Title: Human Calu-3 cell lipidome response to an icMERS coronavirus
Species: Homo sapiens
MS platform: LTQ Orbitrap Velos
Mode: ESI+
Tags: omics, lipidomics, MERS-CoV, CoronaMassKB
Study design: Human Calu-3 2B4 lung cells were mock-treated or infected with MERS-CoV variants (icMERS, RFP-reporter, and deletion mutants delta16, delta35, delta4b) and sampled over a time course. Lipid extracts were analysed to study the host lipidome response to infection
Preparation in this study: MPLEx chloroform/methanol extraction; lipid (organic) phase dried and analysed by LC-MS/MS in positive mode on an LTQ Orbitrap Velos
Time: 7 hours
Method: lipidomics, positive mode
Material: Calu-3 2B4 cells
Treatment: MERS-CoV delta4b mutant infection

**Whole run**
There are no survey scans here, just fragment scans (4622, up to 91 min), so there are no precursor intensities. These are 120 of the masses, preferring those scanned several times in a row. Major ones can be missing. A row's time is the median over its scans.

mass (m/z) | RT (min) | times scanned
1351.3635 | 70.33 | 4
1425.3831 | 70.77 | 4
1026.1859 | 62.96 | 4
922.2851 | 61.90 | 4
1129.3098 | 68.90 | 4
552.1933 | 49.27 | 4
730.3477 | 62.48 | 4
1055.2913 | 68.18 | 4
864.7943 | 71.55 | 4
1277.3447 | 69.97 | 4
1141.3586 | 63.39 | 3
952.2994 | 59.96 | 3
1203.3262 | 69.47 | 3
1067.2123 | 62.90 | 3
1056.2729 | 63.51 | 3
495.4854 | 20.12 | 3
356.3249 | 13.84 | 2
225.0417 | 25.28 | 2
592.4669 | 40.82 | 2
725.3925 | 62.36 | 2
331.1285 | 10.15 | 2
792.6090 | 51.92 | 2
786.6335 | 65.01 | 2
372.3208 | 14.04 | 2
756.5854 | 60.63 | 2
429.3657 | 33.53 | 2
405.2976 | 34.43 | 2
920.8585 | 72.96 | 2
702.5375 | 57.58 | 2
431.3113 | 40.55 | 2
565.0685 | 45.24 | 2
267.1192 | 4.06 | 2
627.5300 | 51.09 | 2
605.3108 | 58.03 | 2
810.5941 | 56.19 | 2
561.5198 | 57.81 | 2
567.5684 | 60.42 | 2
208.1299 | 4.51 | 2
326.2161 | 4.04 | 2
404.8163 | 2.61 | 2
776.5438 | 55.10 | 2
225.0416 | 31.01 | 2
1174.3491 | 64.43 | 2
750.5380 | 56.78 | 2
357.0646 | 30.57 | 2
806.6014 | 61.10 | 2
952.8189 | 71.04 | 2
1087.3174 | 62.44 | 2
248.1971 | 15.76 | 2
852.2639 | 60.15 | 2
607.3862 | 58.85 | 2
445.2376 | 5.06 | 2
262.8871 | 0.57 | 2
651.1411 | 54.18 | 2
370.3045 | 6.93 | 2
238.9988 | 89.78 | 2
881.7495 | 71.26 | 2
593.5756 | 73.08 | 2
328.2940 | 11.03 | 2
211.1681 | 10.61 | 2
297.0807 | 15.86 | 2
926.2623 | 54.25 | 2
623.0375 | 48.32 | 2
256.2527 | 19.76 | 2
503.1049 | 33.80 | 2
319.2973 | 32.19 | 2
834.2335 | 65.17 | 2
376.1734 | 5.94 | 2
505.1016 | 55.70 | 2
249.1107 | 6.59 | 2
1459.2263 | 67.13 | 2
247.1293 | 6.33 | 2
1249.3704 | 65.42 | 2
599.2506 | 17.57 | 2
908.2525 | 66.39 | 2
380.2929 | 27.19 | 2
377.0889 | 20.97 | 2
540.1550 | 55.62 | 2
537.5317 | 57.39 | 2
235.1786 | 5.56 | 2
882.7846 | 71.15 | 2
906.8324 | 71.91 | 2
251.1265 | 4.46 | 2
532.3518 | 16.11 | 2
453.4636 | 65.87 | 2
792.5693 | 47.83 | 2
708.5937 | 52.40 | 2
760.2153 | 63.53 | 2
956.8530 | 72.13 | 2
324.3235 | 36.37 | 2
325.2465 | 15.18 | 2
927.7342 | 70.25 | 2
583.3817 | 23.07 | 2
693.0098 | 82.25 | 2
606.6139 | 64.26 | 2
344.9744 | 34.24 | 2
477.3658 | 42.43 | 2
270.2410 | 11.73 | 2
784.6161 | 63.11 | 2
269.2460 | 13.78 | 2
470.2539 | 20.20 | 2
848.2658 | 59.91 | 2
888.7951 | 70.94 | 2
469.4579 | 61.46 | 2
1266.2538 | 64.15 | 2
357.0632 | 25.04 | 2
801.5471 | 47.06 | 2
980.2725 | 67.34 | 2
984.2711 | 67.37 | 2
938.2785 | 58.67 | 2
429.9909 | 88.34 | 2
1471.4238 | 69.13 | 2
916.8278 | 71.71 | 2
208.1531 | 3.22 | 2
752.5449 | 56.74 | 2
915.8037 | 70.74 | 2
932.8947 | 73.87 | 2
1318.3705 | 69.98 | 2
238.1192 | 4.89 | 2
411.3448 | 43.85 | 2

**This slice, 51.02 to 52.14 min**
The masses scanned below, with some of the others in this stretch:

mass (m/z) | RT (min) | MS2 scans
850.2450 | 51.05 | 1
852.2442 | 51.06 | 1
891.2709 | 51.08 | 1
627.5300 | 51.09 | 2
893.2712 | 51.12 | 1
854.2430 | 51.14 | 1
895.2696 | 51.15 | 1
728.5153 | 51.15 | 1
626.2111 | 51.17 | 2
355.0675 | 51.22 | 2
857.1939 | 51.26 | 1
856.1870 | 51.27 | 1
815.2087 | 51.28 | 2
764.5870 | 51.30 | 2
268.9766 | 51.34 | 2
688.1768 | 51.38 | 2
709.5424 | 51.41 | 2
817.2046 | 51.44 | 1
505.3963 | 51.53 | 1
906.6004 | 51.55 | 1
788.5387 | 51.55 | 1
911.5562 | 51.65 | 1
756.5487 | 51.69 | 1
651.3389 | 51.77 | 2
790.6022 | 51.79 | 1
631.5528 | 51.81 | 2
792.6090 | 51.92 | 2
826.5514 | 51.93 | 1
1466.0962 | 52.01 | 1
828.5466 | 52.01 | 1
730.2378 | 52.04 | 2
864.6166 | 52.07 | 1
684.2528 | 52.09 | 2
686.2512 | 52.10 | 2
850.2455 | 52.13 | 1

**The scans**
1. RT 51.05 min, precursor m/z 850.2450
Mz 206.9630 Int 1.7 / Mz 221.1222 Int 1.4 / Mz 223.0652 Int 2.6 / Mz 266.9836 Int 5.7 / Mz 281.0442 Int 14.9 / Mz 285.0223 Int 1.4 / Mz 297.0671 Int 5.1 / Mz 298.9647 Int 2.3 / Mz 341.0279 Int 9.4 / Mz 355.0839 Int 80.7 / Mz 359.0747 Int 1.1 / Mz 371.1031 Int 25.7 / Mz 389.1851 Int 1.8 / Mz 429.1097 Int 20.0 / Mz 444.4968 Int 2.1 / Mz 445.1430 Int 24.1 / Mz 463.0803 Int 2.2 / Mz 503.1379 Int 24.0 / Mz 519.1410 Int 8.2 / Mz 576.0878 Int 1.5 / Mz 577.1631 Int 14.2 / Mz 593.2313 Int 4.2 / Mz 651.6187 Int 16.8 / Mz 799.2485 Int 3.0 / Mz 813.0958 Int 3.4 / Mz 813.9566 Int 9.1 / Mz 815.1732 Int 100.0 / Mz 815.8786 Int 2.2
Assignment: Reads as siloxane background ion. This scan alone may not settle the call.

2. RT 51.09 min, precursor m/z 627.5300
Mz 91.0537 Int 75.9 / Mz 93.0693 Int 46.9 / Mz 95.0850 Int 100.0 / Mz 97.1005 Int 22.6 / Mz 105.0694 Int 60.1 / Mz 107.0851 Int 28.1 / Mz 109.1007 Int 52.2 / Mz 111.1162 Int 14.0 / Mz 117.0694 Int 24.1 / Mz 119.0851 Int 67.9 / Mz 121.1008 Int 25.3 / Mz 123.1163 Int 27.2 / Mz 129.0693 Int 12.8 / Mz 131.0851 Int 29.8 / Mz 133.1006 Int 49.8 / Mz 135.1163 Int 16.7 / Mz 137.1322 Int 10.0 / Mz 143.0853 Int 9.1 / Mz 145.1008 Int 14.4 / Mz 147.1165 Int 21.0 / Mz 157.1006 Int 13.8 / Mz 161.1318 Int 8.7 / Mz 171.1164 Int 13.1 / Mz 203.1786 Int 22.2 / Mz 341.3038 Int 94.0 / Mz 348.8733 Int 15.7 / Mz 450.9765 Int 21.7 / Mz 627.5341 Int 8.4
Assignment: Best ion formula, uncertain: C41H71O4+.
Annotated peaks: m/z 91.0537 C7H7+; m/z 93.0693 C7H9+; m/z 95.0850 C7H11+; m/z 97.1005 C7H13+; m/z 105.0694 C8H9+; m/z 107.0851 C8H11+; m/z 109.1007 C8H13+; m/z 111.1162 C8H15+; m/z 117.0694 C9H9+; m/z 119.0851 C9H11+; m/z 121.1008 C9H13+; m/z 123.1163 C9H15+; m/z 129.0693 C10H9+; m/z 131.0851 C10H11+; m/z 133.1006 C10H13+; m/z 135.1163 C10H15+; m/z 137.1322 C10H17+; m/z 143.0853 C11H11+; m/z 145.1008 C11H13+; m/z 147.1165 C11H15+; m/z 157.1006 C12H13+; m/z 161.1318 C12H17+; m/z 171.1164 C13H15+; m/z 203.1786 C15H23+; m/z 341.3038 C21H41O3+; m/z 627.5341 C41H71O4+ (precursor)

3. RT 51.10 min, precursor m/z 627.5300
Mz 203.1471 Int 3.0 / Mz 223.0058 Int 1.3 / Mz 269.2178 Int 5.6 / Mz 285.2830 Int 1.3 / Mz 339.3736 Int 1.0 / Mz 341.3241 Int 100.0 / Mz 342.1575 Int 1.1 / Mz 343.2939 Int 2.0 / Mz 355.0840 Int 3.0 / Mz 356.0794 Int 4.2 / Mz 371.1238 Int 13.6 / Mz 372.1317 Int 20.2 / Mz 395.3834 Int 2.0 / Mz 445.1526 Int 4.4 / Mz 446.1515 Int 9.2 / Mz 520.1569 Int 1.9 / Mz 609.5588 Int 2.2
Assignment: The ion is C41H71O4+. This scan alone may not settle the call. Some main peaks are unassigned, so the spectrum may be mixed.

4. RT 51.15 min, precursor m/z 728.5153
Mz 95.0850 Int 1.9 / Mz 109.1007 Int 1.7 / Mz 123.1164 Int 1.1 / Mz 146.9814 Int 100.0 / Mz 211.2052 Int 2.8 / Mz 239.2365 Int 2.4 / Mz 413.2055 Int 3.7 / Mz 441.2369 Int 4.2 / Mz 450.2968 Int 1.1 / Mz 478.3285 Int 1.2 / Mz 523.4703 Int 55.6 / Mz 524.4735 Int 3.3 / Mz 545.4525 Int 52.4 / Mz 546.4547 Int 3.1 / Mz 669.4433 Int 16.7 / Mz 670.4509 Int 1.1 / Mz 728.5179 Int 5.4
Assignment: Likely formula C38H76NO8P ([M+Na]+, ion C38H76NNaO8P+).
Annotated peaks: m/z 146.9814 C2H5NaO4P+; m/z 441.2369 C21H39NaO6P+; m/z 523.4703 C33H63O4+; m/z 545.4525 C33H62NaO4+; m/z 669.4433 C35H67NaO8P+ (C3H9N lost); m/z 728.5179 C38H76NNaO8P+ (precursor)

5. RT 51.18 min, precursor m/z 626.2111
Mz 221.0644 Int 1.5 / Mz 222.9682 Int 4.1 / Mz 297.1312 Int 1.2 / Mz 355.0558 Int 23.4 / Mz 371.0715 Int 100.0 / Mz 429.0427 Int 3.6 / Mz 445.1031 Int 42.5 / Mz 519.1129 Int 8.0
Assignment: Reads as siloxane background ion. This scan alone may not settle the call.

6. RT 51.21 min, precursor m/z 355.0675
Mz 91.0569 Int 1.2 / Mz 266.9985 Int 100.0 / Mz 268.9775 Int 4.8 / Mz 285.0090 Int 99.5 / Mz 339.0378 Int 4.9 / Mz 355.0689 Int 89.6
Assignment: Reads as siloxane background ion.

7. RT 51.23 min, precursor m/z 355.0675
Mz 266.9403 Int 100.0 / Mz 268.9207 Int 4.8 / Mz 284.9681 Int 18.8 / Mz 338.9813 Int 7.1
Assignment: Reads as inorganic or metal-containing ion.

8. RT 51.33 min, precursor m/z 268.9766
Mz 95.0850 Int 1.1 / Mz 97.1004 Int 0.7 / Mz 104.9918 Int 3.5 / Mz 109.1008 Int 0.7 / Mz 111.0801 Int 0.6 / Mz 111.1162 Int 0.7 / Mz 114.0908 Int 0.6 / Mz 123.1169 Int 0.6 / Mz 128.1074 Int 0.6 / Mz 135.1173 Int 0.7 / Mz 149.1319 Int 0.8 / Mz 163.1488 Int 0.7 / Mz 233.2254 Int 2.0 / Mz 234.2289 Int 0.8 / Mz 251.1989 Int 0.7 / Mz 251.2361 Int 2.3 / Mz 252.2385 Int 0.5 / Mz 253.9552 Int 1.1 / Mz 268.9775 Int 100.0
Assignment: Formula: undetermined. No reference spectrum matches.

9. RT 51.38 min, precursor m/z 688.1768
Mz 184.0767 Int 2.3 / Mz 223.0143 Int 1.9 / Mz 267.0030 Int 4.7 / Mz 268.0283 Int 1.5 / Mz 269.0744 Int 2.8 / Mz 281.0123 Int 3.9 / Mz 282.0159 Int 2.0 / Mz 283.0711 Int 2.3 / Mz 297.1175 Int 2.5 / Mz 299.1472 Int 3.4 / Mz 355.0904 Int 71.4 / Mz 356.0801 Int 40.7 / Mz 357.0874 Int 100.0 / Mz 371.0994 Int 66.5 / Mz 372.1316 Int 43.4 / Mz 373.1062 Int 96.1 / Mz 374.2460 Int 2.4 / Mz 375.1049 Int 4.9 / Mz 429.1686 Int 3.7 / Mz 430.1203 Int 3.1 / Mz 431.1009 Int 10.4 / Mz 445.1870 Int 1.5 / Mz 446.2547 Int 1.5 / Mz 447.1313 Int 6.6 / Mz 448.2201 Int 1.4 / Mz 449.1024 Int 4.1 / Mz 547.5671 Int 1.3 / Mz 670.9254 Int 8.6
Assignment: Reads as siloxane background ion. This scan alone may not settle the call.

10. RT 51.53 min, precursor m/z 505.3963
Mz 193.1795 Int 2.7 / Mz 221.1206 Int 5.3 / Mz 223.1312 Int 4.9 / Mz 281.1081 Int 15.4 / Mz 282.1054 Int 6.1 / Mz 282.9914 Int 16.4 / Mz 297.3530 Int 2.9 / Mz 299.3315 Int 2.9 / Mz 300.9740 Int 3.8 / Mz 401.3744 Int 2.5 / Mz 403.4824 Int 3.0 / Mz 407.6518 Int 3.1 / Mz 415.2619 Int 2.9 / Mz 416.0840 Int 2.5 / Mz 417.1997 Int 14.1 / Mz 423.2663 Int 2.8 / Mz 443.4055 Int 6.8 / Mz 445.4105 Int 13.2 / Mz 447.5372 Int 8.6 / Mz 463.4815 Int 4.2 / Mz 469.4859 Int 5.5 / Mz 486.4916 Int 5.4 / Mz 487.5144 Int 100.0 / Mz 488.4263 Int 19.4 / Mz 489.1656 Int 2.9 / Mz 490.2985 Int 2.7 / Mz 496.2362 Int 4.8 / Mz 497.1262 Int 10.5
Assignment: Best ion formula, uncertain: C30H53N2O4+. This scan alone may not settle the call. Some main peaks are unassigned, so the spectrum may be mixed.

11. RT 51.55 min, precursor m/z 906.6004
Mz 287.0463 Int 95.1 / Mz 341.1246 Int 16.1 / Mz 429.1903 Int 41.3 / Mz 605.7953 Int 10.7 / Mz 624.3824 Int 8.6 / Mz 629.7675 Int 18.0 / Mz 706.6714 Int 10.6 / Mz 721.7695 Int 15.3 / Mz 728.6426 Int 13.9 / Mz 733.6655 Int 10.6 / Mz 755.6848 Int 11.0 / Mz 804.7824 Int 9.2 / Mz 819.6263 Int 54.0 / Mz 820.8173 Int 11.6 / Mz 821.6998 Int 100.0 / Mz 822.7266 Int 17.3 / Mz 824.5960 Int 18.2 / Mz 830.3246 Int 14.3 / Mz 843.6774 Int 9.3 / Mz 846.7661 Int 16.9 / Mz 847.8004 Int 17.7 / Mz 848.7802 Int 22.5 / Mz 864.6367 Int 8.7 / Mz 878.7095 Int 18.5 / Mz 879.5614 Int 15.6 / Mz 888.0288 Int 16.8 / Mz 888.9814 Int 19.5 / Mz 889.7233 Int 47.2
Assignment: Best ion formula, uncertain: C47H89NO13P+. Some main peaks are unassigned, so the spectrum may be mixed.

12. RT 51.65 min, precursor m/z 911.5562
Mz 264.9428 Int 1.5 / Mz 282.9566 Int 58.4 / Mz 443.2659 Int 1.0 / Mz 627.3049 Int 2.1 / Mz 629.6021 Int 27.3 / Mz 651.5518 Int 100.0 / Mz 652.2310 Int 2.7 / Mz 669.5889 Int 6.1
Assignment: Likely formula C47H85O13P ([M+Na]+, ion C47H85NaO13P+). This scan alone may not settle the call.
Annotated peaks: m/z 629.6021 C46H77+

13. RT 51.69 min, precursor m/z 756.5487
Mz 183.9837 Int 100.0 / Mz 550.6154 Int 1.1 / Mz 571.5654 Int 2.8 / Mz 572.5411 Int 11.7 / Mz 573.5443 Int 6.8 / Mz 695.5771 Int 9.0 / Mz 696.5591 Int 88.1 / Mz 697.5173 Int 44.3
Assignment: Best ion formula, uncertain: C42H79NO8P+. This scan alone may not settle the call.

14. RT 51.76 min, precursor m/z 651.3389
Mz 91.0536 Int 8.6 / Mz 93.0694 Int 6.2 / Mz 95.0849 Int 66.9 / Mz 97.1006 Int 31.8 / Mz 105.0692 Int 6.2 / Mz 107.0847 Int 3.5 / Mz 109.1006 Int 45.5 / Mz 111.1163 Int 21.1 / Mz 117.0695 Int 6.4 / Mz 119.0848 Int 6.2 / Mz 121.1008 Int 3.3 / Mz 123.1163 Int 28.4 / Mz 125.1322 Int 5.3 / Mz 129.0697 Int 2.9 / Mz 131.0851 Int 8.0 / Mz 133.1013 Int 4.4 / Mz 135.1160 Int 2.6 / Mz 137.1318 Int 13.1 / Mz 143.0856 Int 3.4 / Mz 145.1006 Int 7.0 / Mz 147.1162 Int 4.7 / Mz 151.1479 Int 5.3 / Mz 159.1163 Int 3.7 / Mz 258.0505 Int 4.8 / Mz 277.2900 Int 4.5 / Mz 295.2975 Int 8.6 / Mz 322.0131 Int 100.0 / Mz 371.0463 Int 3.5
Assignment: Small ions: 151.1479 C11H19+, 145.1006 C11H13+, 137.1318 C10H17+, 131.0851 C10H11+, 125.1322 C9H17+, 123.1163 C9H15+, 119.0848 C9H11+, 117.0695 C9H9+, 111.1163 C8H15+, 109.1006 C8H13+, 105.0692 C8H9+, 97.1006 C7H13+, 95.0849 C7H11+, 93.0694 C7H9+, 91.0536 C7H7+. Formula candidates: C40H47N2O6+ 0.14. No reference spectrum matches.

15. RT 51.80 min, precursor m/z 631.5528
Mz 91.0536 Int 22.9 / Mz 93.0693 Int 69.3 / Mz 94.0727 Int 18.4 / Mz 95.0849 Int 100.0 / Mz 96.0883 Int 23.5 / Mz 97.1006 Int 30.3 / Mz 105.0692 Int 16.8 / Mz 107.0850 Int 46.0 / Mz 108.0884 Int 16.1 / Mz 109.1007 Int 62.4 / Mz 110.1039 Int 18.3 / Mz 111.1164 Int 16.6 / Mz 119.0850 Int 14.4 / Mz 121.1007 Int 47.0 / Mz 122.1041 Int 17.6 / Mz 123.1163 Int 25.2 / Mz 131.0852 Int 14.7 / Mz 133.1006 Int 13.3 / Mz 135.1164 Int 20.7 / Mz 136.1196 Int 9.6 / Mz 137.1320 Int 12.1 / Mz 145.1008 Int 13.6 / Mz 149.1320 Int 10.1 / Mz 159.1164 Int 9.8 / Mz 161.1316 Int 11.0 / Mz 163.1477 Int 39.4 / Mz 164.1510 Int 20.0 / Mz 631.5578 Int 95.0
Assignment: Small ions: 163.1477 C12H19+, 161.1316 C12H17+, 159.1164 C12H15+, 149.1320 C11H17+, 145.1008 C11H13+, 137.1320 C10H17+, 135.1164 C10H15+, 133.1006 C10H13+, 131.0852 C10H11+, 123.1163 C9H15+, 121.1007 C9H13+, 119.0850 C9H11+, 111.1164 C8H15+, 109.1007 C8H13+, 107.0850 C8H11+, 105.0692 C8H9+, 97.1006 C7H13+, 95.0849 C7H11+, 93.0693 C7H9+, 91.0536 C7H7+. Often a marker: 91.0536 (benzyl or tropylium); isomers are possible. Formula candidates: C43H71N2O+ 0.10. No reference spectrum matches.

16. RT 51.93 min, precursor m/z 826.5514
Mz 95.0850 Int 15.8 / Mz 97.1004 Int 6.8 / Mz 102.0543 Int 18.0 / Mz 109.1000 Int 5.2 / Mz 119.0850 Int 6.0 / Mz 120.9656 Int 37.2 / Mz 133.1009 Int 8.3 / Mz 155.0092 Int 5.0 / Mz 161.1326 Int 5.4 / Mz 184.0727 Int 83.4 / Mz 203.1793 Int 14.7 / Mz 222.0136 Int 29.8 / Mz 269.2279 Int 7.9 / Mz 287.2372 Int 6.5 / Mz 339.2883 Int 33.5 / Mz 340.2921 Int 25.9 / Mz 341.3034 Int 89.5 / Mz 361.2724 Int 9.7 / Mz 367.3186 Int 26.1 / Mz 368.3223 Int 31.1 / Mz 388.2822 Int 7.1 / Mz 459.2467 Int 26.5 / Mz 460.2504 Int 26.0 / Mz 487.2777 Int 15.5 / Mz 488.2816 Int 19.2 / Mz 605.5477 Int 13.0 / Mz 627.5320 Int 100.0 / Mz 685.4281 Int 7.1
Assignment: Likely formula C45H80NO10P ([M+H]+, ion C45H81NO10P+).
Annotated peaks: m/z 95.0850 C7H11+; m/z 97.1004 C7H13+; m/z 102.0543 C4H8NO2+; m/z 109.1000 C8H13+; m/z 119.0850 C9H11+; m/z 133.1009 C10H13+; m/z 155.0092 C3H8O5P+; m/z 161.1326 C12H17+; m/z 184.0727 C5H15NO4P+; m/z 203.1793 C15H23+; m/z 287.2372 C20H31O+; m/z 339.2883 C21H39O3+; m/z 341.3034 C21H41O3+; m/z 361.2724 C23H37O3+; m/z 367.3186 C23H43O3+; m/z 388.2822 C24H38NO3+; m/z 605.5477 C39H73O4+; m/z 627.5320 C41H71O4+
Possible structures for C45H80NO10P [M+H]+ (probability): CCCCCC=CCC=CCC=CCC=CCCCC(=O)OC(COC(=O)CCCCCCCCCCCCCCCCC)COP(=O)(O)OCCNCC(=O)O (14%); none of these (86%)

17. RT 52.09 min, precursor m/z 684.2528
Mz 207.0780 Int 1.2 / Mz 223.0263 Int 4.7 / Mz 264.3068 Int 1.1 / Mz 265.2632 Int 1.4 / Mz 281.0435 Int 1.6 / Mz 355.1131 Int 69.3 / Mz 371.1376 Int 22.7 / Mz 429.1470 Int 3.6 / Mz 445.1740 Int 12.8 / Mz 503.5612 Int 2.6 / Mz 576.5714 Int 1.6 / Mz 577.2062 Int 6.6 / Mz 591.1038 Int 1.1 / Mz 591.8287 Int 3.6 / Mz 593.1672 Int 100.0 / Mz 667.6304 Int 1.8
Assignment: Reads as siloxane background ion. This scan alone may not settle the call.

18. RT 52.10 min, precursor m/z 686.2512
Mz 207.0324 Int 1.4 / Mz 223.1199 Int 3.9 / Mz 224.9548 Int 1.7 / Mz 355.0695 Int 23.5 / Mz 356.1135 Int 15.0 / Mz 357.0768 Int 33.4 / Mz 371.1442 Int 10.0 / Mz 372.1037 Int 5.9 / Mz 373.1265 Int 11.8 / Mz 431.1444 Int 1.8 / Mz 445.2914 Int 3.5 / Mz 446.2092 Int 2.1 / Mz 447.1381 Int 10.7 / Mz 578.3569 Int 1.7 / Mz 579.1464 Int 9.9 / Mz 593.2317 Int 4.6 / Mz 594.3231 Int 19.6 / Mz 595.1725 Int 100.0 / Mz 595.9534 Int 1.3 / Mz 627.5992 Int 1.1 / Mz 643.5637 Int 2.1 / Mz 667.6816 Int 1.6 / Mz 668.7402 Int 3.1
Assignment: Reads as siloxane background ion. This scan alone may not settle the call.

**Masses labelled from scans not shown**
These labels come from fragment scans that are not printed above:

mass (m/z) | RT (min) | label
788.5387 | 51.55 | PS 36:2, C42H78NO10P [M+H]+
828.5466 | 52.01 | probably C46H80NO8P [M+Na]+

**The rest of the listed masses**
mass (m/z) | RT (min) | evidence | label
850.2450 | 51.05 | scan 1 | probably a siloxane background ion
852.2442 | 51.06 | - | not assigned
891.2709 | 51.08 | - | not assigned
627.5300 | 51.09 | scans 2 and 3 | tentatively C41H71O4+
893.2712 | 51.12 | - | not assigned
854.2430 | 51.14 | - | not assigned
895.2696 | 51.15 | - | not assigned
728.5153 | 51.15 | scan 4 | probably C38H76NO8P [M+Na]+
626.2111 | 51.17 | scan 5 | probably a siloxane background ion
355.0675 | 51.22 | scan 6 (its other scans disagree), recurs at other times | probably a siloxane background ion (perhaps background, or a peak's tail)
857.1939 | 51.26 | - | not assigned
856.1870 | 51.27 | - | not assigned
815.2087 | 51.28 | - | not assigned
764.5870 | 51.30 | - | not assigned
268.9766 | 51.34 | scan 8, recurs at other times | not assigned (perhaps background, or a peak's tail)
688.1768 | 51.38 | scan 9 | probably a siloxane background ion
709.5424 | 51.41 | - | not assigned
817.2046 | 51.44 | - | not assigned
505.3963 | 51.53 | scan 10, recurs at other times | tentatively C30H53N2O4+ (the spectrum may be mixed) (perhaps background, or a peak's tail)
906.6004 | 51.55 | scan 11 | tentatively C47H89NO13P+ (the spectrum may be mixed)
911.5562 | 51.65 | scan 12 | probably C47H85O13P [M+Na]+
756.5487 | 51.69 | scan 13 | tentatively C42H79NO8P+
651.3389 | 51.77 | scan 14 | not assigned
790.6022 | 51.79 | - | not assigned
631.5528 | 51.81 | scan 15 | not assigned
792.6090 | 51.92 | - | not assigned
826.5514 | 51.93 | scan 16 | probably C45H80NO10P [M+H]+
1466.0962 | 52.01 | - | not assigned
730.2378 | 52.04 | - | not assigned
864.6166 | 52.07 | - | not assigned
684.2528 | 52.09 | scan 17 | probably a siloxane background ion
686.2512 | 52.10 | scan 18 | probably a siloxane background ion
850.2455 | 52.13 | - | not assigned